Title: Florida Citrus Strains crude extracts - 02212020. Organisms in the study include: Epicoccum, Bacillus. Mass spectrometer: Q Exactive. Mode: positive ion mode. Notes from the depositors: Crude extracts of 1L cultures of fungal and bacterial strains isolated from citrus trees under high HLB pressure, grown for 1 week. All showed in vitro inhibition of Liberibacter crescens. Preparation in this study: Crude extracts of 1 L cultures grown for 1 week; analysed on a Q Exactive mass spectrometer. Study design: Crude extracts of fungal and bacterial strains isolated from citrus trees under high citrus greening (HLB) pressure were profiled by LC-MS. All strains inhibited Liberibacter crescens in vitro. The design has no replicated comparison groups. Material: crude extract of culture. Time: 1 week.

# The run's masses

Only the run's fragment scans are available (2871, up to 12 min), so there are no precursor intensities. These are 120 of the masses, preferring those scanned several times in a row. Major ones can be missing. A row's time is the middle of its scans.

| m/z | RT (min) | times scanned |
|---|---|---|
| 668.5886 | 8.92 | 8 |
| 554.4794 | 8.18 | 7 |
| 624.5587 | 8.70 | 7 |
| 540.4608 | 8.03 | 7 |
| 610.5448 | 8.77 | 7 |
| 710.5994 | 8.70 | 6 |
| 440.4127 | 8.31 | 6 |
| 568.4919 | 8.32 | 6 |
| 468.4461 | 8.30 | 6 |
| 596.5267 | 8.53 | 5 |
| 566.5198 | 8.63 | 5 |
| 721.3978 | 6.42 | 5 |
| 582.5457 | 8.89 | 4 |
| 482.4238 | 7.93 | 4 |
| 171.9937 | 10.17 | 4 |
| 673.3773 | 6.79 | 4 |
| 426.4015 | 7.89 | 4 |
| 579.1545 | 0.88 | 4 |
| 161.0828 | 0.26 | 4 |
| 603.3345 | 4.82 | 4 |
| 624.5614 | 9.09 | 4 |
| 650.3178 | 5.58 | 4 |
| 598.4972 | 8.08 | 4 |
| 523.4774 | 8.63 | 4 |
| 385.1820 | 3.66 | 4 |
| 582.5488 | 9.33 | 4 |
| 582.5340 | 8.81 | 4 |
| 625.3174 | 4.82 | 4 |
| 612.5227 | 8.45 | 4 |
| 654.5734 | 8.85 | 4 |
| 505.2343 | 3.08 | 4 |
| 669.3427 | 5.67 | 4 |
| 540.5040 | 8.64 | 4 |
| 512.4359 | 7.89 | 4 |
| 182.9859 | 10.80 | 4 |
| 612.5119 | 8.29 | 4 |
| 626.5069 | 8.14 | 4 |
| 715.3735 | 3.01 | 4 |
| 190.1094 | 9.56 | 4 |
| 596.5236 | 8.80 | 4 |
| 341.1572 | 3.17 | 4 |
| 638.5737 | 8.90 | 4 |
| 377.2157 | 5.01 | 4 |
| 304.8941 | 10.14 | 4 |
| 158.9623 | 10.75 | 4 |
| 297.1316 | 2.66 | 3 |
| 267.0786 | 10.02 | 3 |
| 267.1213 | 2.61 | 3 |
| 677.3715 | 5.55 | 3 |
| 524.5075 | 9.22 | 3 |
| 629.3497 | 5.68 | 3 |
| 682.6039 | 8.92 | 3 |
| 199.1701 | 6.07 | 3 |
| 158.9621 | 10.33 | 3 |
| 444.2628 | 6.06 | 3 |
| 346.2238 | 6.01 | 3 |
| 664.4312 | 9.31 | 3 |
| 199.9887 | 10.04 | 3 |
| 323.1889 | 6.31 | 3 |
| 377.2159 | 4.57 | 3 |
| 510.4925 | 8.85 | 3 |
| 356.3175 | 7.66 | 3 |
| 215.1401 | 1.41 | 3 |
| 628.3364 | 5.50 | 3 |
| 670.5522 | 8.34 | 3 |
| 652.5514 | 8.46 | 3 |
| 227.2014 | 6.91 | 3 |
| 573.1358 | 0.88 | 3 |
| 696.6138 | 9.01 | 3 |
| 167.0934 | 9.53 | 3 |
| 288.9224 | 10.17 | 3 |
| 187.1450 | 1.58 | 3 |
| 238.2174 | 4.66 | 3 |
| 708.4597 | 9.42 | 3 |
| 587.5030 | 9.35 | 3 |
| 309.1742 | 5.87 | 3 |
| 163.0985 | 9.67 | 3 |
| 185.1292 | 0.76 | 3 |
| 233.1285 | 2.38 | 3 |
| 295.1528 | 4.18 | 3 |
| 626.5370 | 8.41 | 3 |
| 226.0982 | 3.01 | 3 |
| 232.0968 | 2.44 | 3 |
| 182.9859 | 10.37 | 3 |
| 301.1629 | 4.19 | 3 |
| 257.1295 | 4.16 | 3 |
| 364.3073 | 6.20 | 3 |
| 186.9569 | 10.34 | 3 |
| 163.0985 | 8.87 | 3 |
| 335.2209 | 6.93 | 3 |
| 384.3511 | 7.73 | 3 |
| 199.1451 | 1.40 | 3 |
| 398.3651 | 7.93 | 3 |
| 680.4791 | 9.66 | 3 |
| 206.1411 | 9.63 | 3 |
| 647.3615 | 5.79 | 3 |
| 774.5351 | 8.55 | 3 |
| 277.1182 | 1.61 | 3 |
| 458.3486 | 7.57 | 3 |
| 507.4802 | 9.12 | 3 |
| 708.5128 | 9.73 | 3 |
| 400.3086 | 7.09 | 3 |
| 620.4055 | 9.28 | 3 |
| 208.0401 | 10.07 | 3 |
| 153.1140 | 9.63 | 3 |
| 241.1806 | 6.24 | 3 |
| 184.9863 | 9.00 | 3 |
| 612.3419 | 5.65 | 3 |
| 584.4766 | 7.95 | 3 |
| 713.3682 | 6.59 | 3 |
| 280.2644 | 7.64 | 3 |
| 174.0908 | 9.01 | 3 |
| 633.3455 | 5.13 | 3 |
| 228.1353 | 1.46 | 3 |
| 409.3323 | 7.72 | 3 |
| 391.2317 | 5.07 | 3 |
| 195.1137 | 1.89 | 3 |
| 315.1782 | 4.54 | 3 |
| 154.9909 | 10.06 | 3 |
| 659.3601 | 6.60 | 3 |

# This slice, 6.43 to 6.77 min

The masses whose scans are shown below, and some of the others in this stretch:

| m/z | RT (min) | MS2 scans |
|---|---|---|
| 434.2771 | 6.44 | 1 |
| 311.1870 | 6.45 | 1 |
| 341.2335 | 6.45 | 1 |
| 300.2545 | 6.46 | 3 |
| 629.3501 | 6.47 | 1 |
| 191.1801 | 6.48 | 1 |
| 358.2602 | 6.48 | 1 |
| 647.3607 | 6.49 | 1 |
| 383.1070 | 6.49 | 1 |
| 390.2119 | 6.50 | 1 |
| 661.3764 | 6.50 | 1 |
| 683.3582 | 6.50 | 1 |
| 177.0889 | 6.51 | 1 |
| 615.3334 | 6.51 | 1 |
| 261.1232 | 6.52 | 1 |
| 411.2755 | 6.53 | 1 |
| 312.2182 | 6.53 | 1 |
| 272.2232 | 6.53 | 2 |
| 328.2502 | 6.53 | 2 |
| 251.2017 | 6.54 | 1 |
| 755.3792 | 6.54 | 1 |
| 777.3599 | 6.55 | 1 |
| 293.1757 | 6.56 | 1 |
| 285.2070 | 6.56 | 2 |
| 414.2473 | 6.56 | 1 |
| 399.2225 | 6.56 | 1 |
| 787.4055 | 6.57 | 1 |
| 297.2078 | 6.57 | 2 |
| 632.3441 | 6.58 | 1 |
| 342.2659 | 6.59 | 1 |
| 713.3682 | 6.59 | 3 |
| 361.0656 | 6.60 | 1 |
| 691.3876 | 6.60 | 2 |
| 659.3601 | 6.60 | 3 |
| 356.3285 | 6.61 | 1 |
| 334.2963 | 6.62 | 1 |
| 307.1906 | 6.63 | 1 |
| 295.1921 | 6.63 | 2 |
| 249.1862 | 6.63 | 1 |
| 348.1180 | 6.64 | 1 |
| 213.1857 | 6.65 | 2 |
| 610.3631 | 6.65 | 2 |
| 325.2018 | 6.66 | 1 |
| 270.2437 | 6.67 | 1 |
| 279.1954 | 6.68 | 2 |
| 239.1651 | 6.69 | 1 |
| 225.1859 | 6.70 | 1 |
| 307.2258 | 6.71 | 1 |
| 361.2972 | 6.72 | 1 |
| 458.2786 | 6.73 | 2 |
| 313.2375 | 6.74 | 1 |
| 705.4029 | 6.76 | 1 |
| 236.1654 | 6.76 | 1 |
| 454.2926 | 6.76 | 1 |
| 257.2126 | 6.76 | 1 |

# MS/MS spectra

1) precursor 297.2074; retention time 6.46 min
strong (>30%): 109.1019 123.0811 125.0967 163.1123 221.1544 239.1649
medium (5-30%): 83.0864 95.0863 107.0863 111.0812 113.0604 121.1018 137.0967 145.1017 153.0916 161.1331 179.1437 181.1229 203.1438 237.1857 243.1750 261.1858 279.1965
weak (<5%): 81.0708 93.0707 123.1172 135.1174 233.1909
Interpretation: Tentative composition C17H29O4+.
Peak assignments: 81.0708 = C6H9+; 83.0864 = C6H11+; 93.0707 = C7H9+; 95.0863 = C7H11+; 107.0863 = C8H11+; 109.1019 = C8H13+; 111.0812 = C7H11O+; 113.0604 = C6H9O2+; 121.1018 = C9H13+; 123.0811 = C8H11O+; 123.1172 = C9H15+; 125.0967 = C8H13O+; 135.1174 = C10H15+; 137.0967 = C9H13O+; 145.1017 = C11H13+; 153.0916 = C9H13O2+; 161.1331 = C12H17+; 163.1123 = C11H15O+; 179.1437 = C12H19O+; 181.1229 = C11H17O2+; 203.1438 = C14H19O+; 221.1544 = C14H21O2+; 233.1909 = C16H25O+; 237.1857 = C15H25O2+; 239.1649 = C14H23O3+; 243.1750 = C17H23O+; 261.1858 = C17H25O2+; 279.1965 = C17H27O3+

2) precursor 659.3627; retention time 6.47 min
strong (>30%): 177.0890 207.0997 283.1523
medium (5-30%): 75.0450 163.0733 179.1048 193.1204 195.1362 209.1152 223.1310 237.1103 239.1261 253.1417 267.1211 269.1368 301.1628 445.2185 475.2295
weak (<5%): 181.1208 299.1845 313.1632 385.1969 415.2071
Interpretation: Low-mass fragments fit 75.0450 C3H7O2+. Formula: undetermined. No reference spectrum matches.

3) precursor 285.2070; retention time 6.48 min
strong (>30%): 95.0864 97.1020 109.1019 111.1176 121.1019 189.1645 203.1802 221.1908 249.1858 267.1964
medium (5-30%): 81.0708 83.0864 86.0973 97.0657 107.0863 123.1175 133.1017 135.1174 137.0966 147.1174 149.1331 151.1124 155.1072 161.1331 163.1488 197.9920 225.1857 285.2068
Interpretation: Mass differences fit H2O to 267.1964, 2 H2O to 249.1858, C2H4O2 to 225.1857, CH2O2 + H2O to 221.1908. Low-mass fragments fit 163.1488 C12H19+, 155.1072 C9H15O2+, 151.1124 C10H15O+, 149.1331 C11H17+, 137.0966 C9H13O+, 135.1174 C10H15+, 123.1175 C9H15+, 121.1019 C9H13+, 111.1176 C8H15+, 109.1019 C8H13+, 107.0863 C8H11+, 97.1020 C7H13+, 97.0657 C6H9O+, 95.0864 C7H11+, 86.0973 C5H12N+, 83.0864 C6H11+, 81.0708 C6H9+. Often a marker: 86.0973 (leucine or isoleucine immonium); isomers are possible. Formula: undetermined. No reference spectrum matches.

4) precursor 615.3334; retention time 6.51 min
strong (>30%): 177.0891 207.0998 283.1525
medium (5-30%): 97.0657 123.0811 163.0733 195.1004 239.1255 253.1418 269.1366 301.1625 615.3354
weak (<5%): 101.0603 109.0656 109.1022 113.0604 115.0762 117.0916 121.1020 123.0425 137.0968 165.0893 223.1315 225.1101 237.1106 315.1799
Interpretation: Low-mass fragments fit 123.0811 C8H11O+, 97.0657 C6H9O+. Formula: undetermined. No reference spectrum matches.

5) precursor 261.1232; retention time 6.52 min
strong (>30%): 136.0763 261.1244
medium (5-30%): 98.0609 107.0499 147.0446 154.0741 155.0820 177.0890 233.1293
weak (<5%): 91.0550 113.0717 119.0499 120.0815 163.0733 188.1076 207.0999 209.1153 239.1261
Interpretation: Level 3: C14H16N2O3 | [M+H]+ | cyclo(tyrosyl-prolyl) or isomer | O=C1NC(Cc2ccc(O)cc2)C(=O)N2CCCC12. Compound class: Organic acids and derivatives / Carboxylic acids and derivatives.
Peak assignments: 98.0609 = C5H8NO+; 107.0499 = C7H7O+; 113.0717 = C5H9N2O+; 119.0499 = C8H7O+; 136.0763 = C8H10NO+; 147.0446 = C9H7O2+; 155.0820 = C7H11N2O2+; 188.1076 = C12H14NO+; 233.1293 = C13H17N2O2+; 261.1244 = C14H17N2O3+ precursor

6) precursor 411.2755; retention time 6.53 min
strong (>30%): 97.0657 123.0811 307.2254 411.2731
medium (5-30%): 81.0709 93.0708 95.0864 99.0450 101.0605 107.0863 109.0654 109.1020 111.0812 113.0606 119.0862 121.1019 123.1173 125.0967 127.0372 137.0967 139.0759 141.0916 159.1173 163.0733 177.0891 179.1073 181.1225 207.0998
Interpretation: Low-mass fragments fit 159.1173 C12H15+, 141.0916 C8H13O2+, 137.0967 C9H13O+, 125.0967 C8H13O+, 123.1173 C9H15+, 123.0811 C8H11O+, 121.1019 C9H13+, 119.0862 C9H11+, 113.0606 C6H9O2+, 111.0812 C7H11O+, 109.1020 C8H13+, 109.0654 C7H9O+, 107.0863 C8H11+, 101.0605 C5H9O2+, 99.0450 C5H7O2+, 97.0657 C6H9O+, 95.0864 C7H11+, 93.0708 C7H9+, 81.0709 C6H9+. Formula: undetermined. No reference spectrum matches.

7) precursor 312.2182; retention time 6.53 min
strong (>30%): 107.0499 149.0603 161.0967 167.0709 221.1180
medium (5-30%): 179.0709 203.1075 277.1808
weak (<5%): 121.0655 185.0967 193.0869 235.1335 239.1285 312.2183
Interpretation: Tentative composition C17H30NO4+.
Peak assignments: 107.0499 = C7H7O+; 149.0603 = C9H9O2+; 161.0967 = C11H13O+; 167.0709 = C9H11O3+; 239.1285 = C13H19O4+; 277.1808 = C17H25O3+; 312.2183 = C17H30NO4+ precursor

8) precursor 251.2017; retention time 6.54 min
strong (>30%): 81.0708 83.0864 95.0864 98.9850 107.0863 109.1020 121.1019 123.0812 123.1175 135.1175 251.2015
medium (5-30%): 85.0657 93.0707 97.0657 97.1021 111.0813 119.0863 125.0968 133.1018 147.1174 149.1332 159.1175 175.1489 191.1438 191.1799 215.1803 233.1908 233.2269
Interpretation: The ion is C16H27O2+.
Peak assignments: 81.0708 = C6H9+; 83.0864 = C6H11+; 85.0657 = C5H9O+; 93.0707 = C7H9+; 95.0864 = C7H11+; 97.0657 = C6H9O+; 97.1021 = C7H13+; 107.0863 = C8H11+; 109.1020 = C8H13+; 111.0813 = C7H11O+; 119.0863 = C9H11+; 121.1019 = C9H13+; 123.0812 = C8H11O+; 123.1175 = C9H15+; 125.0968 = C8H13O+; 133.1018 = C10H13+; 135.1175 = C10H15+; 147.1174 = C11H15+; 149.1332 = C11H17+; 175.1489 = C13H19+; 191.1438 = C13H19O+; 191.1799 = C14H23+; 215.1803 = C16H23+; 233.1908 = C16H25O+; 251.2015 = C16H27O2+ precursor

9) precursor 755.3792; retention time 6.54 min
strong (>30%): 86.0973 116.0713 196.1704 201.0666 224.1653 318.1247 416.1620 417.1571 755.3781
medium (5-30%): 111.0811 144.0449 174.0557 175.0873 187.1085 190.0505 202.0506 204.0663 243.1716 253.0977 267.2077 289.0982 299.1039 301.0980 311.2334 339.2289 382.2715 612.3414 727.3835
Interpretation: Mass differences fit CO to 727.3835. Low-mass fragments fit 116.0713 C5H10NO2+, 111.0811 C7H11O+, 86.0973 C5H12N+. Often a marker: 86.0973 (leucine or isoleucine immonium); isomers are possible. Formula: undetermined. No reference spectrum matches.

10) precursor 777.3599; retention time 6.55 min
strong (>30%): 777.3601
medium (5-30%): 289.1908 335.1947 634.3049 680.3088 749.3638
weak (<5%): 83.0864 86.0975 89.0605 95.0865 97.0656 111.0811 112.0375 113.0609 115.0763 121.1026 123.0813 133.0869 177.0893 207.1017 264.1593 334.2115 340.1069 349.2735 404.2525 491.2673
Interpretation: Mass differences fit CO to 749.3638. Low-mass fragments fit 133.0869 C6H13O3+, 123.0813 C8H11O+, 115.0763 C6H11O2+, 113.0609 C6H9O2+, 111.0811 C7H11O+, 97.0656 C6H9O+, 95.0865 C7H11+, 89.0605 C4H9O2+, 83.0864 C6H11+. Formula: undetermined. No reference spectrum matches.

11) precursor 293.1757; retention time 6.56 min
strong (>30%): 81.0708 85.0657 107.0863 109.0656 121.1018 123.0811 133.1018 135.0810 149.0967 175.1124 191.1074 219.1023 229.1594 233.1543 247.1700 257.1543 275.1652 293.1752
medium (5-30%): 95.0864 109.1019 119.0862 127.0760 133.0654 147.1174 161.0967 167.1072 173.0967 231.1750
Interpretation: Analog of parthenolide (C=C1C(=O)OC2C1CCC(C)=CCCC1(C)OC21); mass difference +44.0262, +C2H4O. (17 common, 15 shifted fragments) That gives C17H24O4 ([M+H]+). The scaffold is a hypothesis.
Peak assignments: 81.0708 = C6H9+; 95.0864 = C7H11+; 107.0863 = C8H11+; 109.0656 = C7H9O+; 109.1019 = C8H13+; 119.0862 = C9H11+; 121.1018 = C9H13+; 123.0811 = C8H11O+; 133.0654 = C9H9O+; 133.1018 = C10H13+; 135.0810 = C9H11O+; 147.1174 = C11H15+; 149.0967 = C10H13O+; 161.0967 = C11H13O+; 167.1072 = C10H15O2+; 173.0967 = C12H13O+; 175.1124 = C12H15O+; 191.1074 = C12H15O2+; 219.1023 = C13H15O3+; 229.1594 = C16H21O+; 231.1750 = C16H23O+; 233.1543 = C15H21O2+; 247.1700 = C16H23O2+; 257.1543 = C17H21O2+; 275.1652 = C17H23O3+; 293.1752 = C17H25O4+ precursor

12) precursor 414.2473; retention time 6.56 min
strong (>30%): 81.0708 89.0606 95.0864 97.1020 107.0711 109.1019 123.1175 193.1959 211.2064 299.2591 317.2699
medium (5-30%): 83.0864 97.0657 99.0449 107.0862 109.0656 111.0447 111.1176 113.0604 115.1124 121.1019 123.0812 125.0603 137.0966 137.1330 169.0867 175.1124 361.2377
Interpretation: Low-mass fragments fit 137.1330 C10H17+, 137.0966 C9H13O+, 125.0603 C7H9O2+, 123.1175 C9H15+, 123.0812 C8H11O+, 121.1019 C9H13+, 115.1124 C7H15O+, 113.0604 C6H9O2+, 111.1176 C8H15+, 111.0447 C6H7O2+, 109.1019 C8H13+, 109.0656 C7H9O+, 107.0862 C8H11+, 107.0711 C4H11O3+, 99.0449 C5H7O2+, 97.1020 C7H13+, 97.0657 C6H9O+, 95.0864 C7H11+, 89.0606 C4H9O2+, 83.0864 C6H11+, 81.0708 C6H9+. Often a marker: 89.0606 (polyethylene glycol unit); isomers are possible. Ranked ion formulas (unconfirmed): C19H37NNaO7+, score 0.17. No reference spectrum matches.

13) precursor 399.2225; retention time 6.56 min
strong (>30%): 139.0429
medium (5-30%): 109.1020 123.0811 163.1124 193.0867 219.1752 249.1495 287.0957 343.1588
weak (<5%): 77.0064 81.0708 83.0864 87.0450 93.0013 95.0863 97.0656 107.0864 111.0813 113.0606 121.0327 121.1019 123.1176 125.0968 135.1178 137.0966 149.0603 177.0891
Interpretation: Low-mass fragments fit 163.1124 C11H15O+, 123.0811 C8H11O+, 109.1020 C8H13+. Ranked ion formulas (unconfirmed): C21H35O5S+, score 0.28. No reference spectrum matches.

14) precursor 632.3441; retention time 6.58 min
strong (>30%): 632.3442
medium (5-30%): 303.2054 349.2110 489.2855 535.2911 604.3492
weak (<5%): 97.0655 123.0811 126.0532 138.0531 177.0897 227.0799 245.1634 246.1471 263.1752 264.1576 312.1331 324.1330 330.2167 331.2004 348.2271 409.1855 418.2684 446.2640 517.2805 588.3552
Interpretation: Tentative composition C33H47N5NaO6+.
Peak assignments: 97.0655 = C6H9O+; 123.0811 = C8H11O+; 126.0532 = C4H9NNaO2+; 227.0799 = C11H12N2NaO2+; 245.1634 = C13H22N2NaO+; 246.1471 = C13H21NNaO2+; 312.1331 = C15H19N3NaO3+; 330.2167 = C17H29N3NaO2+; 409.1855 = C20H26N4NaO4+; 489.2855 = C27H38N4NaO3+; 517.2805 = C28H38N4NaO4+; 535.2911 = C28H40N4NaO5+; 604.3492 = C32H47N5NaO5+; 632.3442 = C33H47N5NaO6+ precursor

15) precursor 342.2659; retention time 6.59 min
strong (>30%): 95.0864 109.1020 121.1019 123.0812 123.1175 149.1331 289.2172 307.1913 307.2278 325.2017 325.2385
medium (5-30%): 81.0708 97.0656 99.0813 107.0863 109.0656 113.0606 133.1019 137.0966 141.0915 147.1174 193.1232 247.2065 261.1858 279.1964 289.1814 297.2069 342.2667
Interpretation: Tentative composition C19H36NO4+.
Peak assignments: 81.0708 = C6H9+; 95.0864 = C7H11+; 97.0656 = C6H9O+; 99.0813 = C6H11O+; 107.0863 = C8H11+; 109.0656 = C7H9O+; 109.1020 = C8H13+; 113.0606 = C6H9O2+; 121.1019 = C9H13+; 123.0812 = C8H11O+; 123.1175 = C9H15+; 133.1019 = C10H13+; 137.0966 = C9H13O+; 141.0915 = C8H13O2+; 147.1174 = C11H15+; 149.1331 = C11H17+; 247.2065 = C17H27O+; 261.1858 = C17H25O2+; 279.1964 = C17H27O3+; 289.2172 = C19H29O2+; 297.2069 = C17H29O4+; 307.2278 = C19H31O3+; 325.2385 = C19H33O4+; 342.2667 = C19H36NO4+ precursor

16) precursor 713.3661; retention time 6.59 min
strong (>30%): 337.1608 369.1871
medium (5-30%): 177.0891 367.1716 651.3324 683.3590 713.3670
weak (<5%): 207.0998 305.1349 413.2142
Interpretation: Ranked ion formulas (unconfirmed): C41H54NaO9+, score 0.11. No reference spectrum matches.

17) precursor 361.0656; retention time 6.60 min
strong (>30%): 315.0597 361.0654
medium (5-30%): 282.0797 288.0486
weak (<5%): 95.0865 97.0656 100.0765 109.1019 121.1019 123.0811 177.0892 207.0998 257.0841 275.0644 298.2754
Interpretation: Ion C20H13N2O3S+, likely [M+H]+ of C20H12N2O3S; structure open.
Peak assignments: 282.0797 = C19H10N2O+•; 288.0486 = C18H10NOS+; 315.0597 = C19H11N2OS+; 361.0654 = C20H13N2O3S+ precursor
Possible structures for C20H12N2O3S [M+H]+ (probability): N#Cc1c(O)c2c(-c3ccc(-c4ccccc4O)cc3)csc2[nH]c1=O 0.14; O=C(O)c1cc2c([nH]c3ccccc32)c(-c2cc3ccc(O)cc3s2)n1 (in silico) 0.04; none of these 0.82

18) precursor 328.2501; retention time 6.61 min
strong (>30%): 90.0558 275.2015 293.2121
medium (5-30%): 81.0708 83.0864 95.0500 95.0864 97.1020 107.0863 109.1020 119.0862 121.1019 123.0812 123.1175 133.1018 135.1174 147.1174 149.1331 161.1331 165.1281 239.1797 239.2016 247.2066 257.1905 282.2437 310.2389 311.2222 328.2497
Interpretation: The ion is C18H34NO4+.
Peak assignments: 81.0708 = C6H9+; 83.0864 = C6H11+; 95.0500 = C6H7O+; 95.0864 = C7H11+; 97.1020 = C7H13+; 107.0863 = C8H11+; 109.1020 = C8H13+; 119.0862 = C9H11+; 121.1019 = C9H13+; 123.0812 = C8H11O+; 123.1175 = C9H15+; 133.1018 = C10H13+; 135.1174 = C10H15+; 147.1174 = C11H15+; 149.1331 = C11H17+; 161.1331 = C12H17+; 165.1281 = C11H17O+; 239.1797 = C18H23+; 239.2016 = C15H27O2+; 247.2066 = C17H27O+; 257.1905 = C18H25O+; 275.2015 = C18H27O2+; 282.2437 = C17H32NO2+; 293.2121 = C18H29O3+; 310.2389 = C18H32NO3+; 311.2222 = C18H31O4+; 328.2497 = C18H34NO4+ precursor

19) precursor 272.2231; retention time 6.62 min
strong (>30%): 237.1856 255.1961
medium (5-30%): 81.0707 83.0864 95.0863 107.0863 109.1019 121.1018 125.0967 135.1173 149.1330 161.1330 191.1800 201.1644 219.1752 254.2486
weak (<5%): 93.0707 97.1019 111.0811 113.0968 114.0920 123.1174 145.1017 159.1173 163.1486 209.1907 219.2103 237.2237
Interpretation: The ion is C15H30NO3+.
Peak assignments: 81.0707 = C6H9+; 83.0864 = C6H11+; 95.0863 = C7H11+; 97.1019 = C7H13+; 107.0863 = C8H11+; 109.1019 = C8H13+; 113.0968 = C7H13O+; 121.1018 = C9H13+; 123.1174 = C9H15+; 125.0967 = C8H13O+; 135.1173 = C10H15+; 149.1330 = C11H17+; 161.1330 = C12H17+; 163.1486 = C12H19+; 191.1800 = C14H23+; 201.1644 = C15H21+; 209.1907 = C14H25O+; 219.1752 = C15H23O+; 237.1856 = C15H25O2+; 255.1961 = C15H27O3+

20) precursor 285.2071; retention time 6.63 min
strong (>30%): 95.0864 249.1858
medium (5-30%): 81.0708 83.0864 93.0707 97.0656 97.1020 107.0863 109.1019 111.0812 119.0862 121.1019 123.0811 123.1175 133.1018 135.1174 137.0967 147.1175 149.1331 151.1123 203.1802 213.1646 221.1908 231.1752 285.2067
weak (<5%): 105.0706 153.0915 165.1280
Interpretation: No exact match. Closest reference: 8-hydroxy-8-(3-octyloxiran-2-yl)octanoic acid, CCCCCCCCC1OC1C(O)CCCCCCC(=O)O ([M+H]+ 315.2530), shifted by -30.0470 (-C2H6). 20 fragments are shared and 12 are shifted. That gives C16H28O4 ([M+H]+). The formula is firmer than the structure.
Peak assignments: 81.0708 = C6H9+; 83.0864 = C6H11+; 93.0707 = C7H9+; 95.0864 = C7H11+; 97.0656 = C6H9O+; 97.1020 = C7H13+; 105.0706 = C8H9+; 107.0863 = C8H11+; 109.1019 = C8H13+; 111.0812 = C7H11O+; 119.0862 = C9H11+; 121.1019 = C9H13+; 123.0811 = C8H11O+; 123.1175 = C9H15+; 135.1174 = C10H15+; 137.0967 = C9H13O+; 147.1175 = C11H15+; 149.1331 = C11H17+; 151.1123 = C10H15O+; 153.0915 = C9H13O2+; 203.1802 = C15H23+; 213.1646 = C16H21+; 221.1908 = C15H25O+; 231.1752 = C16H23O+; 249.1858 = C16H25O2+; 285.2067 = C16H29O4+ precursor

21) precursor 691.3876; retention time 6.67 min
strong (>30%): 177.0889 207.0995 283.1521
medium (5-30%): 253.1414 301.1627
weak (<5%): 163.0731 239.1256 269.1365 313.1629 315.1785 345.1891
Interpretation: Ranked ion formulas (unconfirmed): C32H60NaO14+, score 0.23. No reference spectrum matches.

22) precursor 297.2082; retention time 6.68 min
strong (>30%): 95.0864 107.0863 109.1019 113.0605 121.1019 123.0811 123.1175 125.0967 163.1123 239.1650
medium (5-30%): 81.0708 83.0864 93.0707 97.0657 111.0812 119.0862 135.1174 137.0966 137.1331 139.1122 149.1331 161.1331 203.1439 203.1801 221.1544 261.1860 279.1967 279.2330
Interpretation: The ion is C17H29O4+.
Peak assignments: 81.0708 = C6H9+; 83.0864 = C6H11+; 93.0707 = C7H9+; 95.0864 = C7H11+; 97.0657 = C6H9O+; 107.0863 = C8H11+; 109.1019 = C8H13+; 111.0812 = C7H11O+; 113.0605 = C6H9O2+; 119.0862 = C9H11+; 121.1019 = C9H13+; 123.0811 = C8H11O+; 123.1175 = C9H15+; 125.0967 = C8H13O+; 135.1174 = C10H15+; 137.0966 = C9H13O+; 137.1331 = C10H17+; 139.1122 = C9H15O+; 149.1331 = C11H17+; 161.1331 = C12H17+; 163.1123 = C11H15O+; 203.1439 = C14H19O+; 203.1801 = C15H23+; 221.1544 = C14H21O2+; 239.1650 = C14H23O3+; 261.1860 = C17H25O2+; 279.1967 = C17H27O3+

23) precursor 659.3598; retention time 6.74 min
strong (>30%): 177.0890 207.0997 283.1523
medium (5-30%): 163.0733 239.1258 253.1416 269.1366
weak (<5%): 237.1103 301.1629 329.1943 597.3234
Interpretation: Ranked ion formulas (unconfirmed): C38H52NaO8+, score 0.10. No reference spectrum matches.

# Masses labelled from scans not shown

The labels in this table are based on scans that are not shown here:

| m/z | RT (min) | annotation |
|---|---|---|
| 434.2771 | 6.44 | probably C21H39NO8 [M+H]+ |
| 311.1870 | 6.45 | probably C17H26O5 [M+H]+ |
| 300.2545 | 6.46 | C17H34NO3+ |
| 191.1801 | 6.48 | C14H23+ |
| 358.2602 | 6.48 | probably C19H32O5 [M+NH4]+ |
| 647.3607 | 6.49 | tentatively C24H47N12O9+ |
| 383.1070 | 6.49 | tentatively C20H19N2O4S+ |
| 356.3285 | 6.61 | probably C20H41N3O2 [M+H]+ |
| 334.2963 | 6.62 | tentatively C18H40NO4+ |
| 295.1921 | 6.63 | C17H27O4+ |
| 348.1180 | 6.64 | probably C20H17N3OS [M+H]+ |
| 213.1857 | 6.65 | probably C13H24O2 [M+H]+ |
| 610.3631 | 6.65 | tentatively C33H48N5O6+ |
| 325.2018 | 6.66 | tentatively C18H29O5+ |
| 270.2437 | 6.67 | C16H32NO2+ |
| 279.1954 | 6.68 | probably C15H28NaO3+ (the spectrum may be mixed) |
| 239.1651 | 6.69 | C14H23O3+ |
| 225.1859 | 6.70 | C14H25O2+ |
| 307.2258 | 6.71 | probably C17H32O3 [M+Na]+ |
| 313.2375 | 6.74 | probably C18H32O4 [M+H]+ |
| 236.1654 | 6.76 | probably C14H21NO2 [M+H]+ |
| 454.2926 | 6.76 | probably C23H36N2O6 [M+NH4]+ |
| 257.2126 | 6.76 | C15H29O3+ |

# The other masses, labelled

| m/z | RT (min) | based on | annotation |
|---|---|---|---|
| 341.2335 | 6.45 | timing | probably [M+H]+ of the molecule that gives 358.2602 (C19H32O5) |
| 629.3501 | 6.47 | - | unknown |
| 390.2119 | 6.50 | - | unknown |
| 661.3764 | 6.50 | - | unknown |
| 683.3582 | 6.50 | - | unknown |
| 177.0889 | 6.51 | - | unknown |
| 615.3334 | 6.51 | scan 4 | unknown |
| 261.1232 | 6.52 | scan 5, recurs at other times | tentatively cyclo(tyrosyl-prolyl) or an isomer, C14H16N2O3 [M+H]+ (perhaps background, or a peak's tail) |
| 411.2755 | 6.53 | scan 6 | unknown |
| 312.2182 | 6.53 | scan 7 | tentatively C17H30NO4+ |
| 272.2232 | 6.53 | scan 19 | C15H30NO3+ |
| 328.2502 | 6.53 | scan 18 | C18H34NO4+ |
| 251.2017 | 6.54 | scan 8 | C16H27O2+ |
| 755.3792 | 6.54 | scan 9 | unknown |
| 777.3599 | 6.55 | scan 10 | unknown |
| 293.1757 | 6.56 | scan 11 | probably C17H24O4 [M+H]+ |
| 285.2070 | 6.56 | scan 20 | probably C16H28O4 [M+H]+ |
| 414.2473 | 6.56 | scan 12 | unknown |
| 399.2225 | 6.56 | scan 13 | unknown |
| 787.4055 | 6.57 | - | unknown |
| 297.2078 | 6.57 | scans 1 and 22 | tentatively C17H29O4+ |
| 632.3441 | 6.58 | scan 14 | tentatively C33H47N5NaO6+ |
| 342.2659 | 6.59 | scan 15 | tentatively C19H36NO4+ |
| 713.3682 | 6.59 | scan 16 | unknown |
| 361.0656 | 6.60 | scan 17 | probably C20H12N2O3S [M+H]+ |
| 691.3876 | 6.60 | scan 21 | unknown |
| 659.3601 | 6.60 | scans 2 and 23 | unknown |
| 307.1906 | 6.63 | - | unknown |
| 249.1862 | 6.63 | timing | probably [M+H-2H2O]+ of the molecule that gives 285.2070 (C16H28O4) |
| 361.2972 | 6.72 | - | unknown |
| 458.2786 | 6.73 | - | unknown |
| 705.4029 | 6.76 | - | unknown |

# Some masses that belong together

- At 6.48 min, 2 masses probably come from one molecule, C19H32O5: 358.2602 [M+NH4]+ and 341.2335 [M+H]+.
- At 6.56 min, 2 masses probably come from one molecule, C16H28O4: 285.2070 [M+H]+ and 249.1862 [M+H-2H2O]+.